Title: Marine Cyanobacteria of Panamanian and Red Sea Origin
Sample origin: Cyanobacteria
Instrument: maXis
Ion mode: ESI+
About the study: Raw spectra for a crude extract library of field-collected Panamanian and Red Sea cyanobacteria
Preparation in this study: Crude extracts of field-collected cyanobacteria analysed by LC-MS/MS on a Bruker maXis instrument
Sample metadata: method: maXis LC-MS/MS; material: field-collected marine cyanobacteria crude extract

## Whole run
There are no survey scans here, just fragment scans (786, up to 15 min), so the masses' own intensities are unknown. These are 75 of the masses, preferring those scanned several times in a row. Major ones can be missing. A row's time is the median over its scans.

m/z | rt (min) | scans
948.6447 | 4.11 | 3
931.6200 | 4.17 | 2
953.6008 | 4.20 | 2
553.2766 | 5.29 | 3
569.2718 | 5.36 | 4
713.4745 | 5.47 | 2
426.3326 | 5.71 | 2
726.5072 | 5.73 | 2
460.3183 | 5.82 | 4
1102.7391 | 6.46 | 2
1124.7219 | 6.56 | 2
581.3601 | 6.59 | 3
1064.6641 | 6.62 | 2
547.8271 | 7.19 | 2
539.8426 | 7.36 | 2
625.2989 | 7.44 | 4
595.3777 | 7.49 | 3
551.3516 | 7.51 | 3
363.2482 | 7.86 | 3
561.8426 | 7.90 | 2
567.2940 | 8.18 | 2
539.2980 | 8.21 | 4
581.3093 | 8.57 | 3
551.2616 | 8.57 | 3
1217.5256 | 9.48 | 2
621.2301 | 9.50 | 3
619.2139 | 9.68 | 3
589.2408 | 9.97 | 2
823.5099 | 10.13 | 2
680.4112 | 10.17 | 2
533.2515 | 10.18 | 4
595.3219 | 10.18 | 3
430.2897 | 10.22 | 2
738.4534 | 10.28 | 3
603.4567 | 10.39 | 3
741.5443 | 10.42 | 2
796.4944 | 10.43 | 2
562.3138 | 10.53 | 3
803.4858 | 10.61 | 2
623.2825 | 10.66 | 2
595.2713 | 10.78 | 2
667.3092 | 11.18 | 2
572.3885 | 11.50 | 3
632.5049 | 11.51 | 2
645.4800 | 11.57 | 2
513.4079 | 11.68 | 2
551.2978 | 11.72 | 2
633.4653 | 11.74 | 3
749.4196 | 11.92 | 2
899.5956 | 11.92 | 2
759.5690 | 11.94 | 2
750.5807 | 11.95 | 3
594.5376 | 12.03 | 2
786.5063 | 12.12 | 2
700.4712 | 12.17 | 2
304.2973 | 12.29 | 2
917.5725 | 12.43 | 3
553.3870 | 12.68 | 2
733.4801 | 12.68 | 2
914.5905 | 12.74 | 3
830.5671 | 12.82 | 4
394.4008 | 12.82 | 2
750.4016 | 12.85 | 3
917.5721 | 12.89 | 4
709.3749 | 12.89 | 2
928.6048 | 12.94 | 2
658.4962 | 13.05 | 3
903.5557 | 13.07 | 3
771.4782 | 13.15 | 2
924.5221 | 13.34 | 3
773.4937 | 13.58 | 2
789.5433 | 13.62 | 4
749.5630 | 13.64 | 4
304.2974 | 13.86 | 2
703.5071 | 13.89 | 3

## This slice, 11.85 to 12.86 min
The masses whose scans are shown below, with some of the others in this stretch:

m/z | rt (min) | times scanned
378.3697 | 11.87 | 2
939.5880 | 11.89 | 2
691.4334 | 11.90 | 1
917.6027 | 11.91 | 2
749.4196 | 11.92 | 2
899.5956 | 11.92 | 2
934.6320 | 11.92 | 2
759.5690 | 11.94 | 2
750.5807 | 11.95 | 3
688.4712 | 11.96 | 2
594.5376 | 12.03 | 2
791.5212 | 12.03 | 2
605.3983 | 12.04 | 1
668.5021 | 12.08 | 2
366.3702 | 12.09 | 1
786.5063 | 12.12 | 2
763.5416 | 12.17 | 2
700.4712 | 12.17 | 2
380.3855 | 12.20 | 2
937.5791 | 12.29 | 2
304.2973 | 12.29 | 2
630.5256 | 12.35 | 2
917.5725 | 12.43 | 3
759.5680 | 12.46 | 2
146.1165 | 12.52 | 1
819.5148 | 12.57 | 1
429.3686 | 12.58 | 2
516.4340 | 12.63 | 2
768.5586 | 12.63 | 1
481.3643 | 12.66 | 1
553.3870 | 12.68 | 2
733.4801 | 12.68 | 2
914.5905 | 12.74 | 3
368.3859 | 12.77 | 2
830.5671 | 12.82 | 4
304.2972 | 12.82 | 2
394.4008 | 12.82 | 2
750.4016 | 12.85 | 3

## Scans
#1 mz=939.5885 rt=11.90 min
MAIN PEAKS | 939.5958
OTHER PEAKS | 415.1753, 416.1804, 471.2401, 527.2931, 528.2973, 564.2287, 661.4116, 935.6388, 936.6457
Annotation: Ion C56H84NaO10+, likely [M+Na]+ of C56H84O10; structure open. This scan alone may not settle the call.
Ranked candidates for C56H84O10 [M+Na]+: CC(C)(C)c1cc(CCC(=O)OCC(CO)(COC(=O)CCc2cc(C(C)(C)C)c(O)c(C(C)(C)C)c2)COC(=O)CCc2cc(C(C)(C)C)c(O)c(C(C)(C)C)c2)cc(C(C)(C)C)c1O 0.31 | COCC(COC(=O)CCc1cc(C(C)C)c(O)c(C(C)(C)C)c1)(COC(=O)CCc1cc(C(C)(C)C)c(O)c(C(C)(C)C)c1)COC(=O)CCc1cc(C(C)(C)C)c(O)c(C(C)(C)C)c1 0.05 | something else 0.64

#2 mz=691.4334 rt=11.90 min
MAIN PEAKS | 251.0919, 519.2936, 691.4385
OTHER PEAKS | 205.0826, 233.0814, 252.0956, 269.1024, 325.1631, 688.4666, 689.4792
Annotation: Fragment formulas: 519.2936 C27H44NaO8+, 233.0814 C13H13O4+, 205.0826 C10H14NaO3+. Best ion formula, uncertain: C37H64NaO10+.

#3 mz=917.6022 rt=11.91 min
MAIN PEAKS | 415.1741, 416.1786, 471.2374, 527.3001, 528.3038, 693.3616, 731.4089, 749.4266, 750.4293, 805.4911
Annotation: Comes out with scan 1, and together they fit one molecule, C56H84O10, as [M+Na]+ there and [M+H]+ here. Peaks explained: 749.4266 C44H61O10+, 693.3616 C40H53O10+, 527.3001 C31H43O7+. [M+H]+ of C56H84O10; best candidate, uncertain: CC(C)(C)c1cc(CCC(=O)OCC(CO)(COC(=O)CCc2cc(C(C)(C)C)c(O)c(C(C)(C)C)c2)COC(=O)CCc2cc(C(C)(C)C)c(O)c(C(C)(C)C)c2)cc(C(C)(C)C)c1O.
Ranked candidates for C56H84O10 [M+H]+: CC(C)(C)c1cc(CCC(=O)OCC(CO)(COC(=O)CCc2cc(C(C)(C)C)c(O)c(C(C)(C)C)c2)COC(=O)CCc2cc(C(C)(C)C)c(O)c(C(C)(C)C)c2)cc(C(C)(C)C)c1O 0.66 | something else 0.34

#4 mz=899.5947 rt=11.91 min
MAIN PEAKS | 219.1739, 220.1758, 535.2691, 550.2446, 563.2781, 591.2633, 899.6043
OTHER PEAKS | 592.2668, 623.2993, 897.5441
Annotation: Appears at about the same time as scan 3, and together they fit one molecule, C56H84O10, as [M+H]+ there and [M+H-H2O]+ here. The ion is then C56H83O9+.

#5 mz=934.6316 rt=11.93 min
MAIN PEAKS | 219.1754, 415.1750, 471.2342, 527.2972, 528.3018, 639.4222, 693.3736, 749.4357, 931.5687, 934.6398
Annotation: Appears at about the same time as scan 3, and the two masses fit one molecule, C56H84O10, as [M+H]+ there and [M+NH4]+ here. That would make the ion C56H88NO10+.

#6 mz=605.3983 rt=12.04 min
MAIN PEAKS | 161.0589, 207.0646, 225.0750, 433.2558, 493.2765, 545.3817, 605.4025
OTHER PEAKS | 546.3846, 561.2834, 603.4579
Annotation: Losses from the precursor: C2H4O2 to 545.3817. Fragment formulas: 493.2765 C25H42NaO8+, 433.2558 C23H38NaO6+. Best ion formula, uncertain: C33H58NaO8+.

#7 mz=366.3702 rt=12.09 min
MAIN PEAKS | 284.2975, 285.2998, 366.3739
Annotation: Tentatively N-cyclohexyloctadecanamide, CCCCCCCCCCCCCCCCCC(=O)NC1CCCCC1 or a related isomer (C24H47NO, [M+H]+).

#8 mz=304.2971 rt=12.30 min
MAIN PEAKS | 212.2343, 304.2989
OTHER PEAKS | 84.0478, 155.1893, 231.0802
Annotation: Composition C21H38N+; not identified further. This scan alone may not settle the call.

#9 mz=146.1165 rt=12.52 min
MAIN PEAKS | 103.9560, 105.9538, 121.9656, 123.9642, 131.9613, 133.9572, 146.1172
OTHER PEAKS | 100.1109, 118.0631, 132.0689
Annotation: Likely inorganic or metal-containing ion.

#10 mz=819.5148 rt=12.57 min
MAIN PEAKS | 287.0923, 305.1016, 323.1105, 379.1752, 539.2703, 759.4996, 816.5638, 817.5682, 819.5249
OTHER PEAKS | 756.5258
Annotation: Losses from the precursor: C2H4O2 to 759.4996. Best ion formula, uncertain: C44H76NaO12+. This scan alone may not settle the call.

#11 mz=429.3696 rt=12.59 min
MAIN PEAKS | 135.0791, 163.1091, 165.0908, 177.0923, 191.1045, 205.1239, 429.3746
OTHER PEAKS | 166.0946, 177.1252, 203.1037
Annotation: Fragment formulas: 191.1045 C12H15O2+, 165.0908 C10H13O2+. Best ion formula, uncertain: C29H49O2+.

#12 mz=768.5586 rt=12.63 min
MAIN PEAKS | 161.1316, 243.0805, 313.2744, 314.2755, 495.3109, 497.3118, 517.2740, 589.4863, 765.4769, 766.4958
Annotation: Peaks explained: 495.3109 C24H48O8P+, 313.2744 C19H37O3+, 161.1316 C12H17+. Best ion formula, uncertain: C43H79NO8P+.

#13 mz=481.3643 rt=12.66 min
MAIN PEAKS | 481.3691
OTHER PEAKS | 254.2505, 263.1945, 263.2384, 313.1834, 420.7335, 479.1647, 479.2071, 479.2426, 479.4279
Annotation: Best ion formula, uncertain: C27H54NaO3S+. This ion alone may not settle the call.

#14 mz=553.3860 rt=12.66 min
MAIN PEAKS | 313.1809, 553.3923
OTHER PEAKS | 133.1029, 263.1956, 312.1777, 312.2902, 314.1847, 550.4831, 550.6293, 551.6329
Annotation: Best ion formula, uncertain: C30H58NaO5S+. This scan alone may not settle the call.
Ranked candidates for C30H58O5S [M+Na]+: Didodecyl 3,3'-sulphinylbispropionate, CCCCCCCCCCCCOC(=O)CC[S+]([O-])CCC(=O)OCCCCCCCCCCCC 0.24 | something else 0.76

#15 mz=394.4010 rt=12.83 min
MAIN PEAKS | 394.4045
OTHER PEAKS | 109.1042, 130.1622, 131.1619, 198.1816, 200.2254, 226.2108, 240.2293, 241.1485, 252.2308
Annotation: Best ion formula, uncertain: C26H52NO+. This scan alone may not settle the call.

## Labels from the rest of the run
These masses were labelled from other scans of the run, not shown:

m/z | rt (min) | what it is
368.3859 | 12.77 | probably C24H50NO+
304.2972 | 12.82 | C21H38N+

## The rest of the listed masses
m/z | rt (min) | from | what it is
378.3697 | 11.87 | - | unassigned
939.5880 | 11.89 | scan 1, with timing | probably [M+Na]+ of the molecule that gives 917.6027 (C56H84O10), usually a lab contaminant
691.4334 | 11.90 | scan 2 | tentatively C37H64NaO10+
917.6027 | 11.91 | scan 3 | tentatively CC(C)(C)c1cc(CCC(=O)OCC(CO)(COC(=O)CCc2cc(C(C)(C)C)c(O)c(C(C)(C)C)c2)COC(=O)CCc2cc(C(C)(C)C)c(O)c(C(C)(C)C)c2)cc(C(C)(C)C)c1O, C56H84O10 [M+H]+, usually a lab contaminant
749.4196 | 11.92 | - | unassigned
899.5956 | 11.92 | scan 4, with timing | probably [M+H-H2O]+ of the molecule that gives 917.6027 (C56H84O10), usually a lab contaminant
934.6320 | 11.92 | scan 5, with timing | probably [M+NH4]+ of the molecule that gives 917.6027 (C56H84O10), usually a lab contaminant
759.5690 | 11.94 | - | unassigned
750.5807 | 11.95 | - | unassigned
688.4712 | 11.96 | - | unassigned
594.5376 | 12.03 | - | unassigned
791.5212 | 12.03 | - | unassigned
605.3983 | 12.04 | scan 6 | tentatively C33H58NaO8+
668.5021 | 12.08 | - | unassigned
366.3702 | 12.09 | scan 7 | tentatively N-cyclohexyloctadecanamide or an isomer, C24H47NO [M+H]+, usually a lab contaminant
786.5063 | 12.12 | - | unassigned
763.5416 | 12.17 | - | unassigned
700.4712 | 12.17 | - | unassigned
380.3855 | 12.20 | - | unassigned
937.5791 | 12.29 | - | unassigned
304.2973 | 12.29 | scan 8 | probably C21H38N+
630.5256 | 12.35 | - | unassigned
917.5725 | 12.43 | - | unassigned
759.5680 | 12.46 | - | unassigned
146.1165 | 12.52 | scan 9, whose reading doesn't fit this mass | unassigned
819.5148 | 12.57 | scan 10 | tentatively C44H76NaO12+
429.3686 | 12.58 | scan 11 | tentatively C29H49O2+
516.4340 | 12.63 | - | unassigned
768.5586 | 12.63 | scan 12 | tentatively C43H79NO8P+
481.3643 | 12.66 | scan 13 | tentatively C27H54NaO3S+
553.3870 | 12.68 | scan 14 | tentatively C30H58NaO5S+
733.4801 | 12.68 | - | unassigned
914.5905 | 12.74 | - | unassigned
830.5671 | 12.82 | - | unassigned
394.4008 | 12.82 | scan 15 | tentatively C26H52NO+
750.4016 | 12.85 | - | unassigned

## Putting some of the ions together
- At 11.91 min, 4 masses probably come from one molecule, tentatively CC(C)(C)c1cc(CCC(=O)OCC(CO)(COC(=O)CCc2cc(C(C)(C)C)c(O)c(C(C)(C)C)c2)COC(=O)CCc2cc(C(C)(C)C)c(O)c(C(C)(C)C)c2)cc(C(C)(C)C)c1O (C56H84O10), usually a lab contaminant: 917.6027 [M+H]+, 939.5880 [M+Na]+, 934.6320 [M+NH4]+ and 899.5956 [M+H-H2O]+.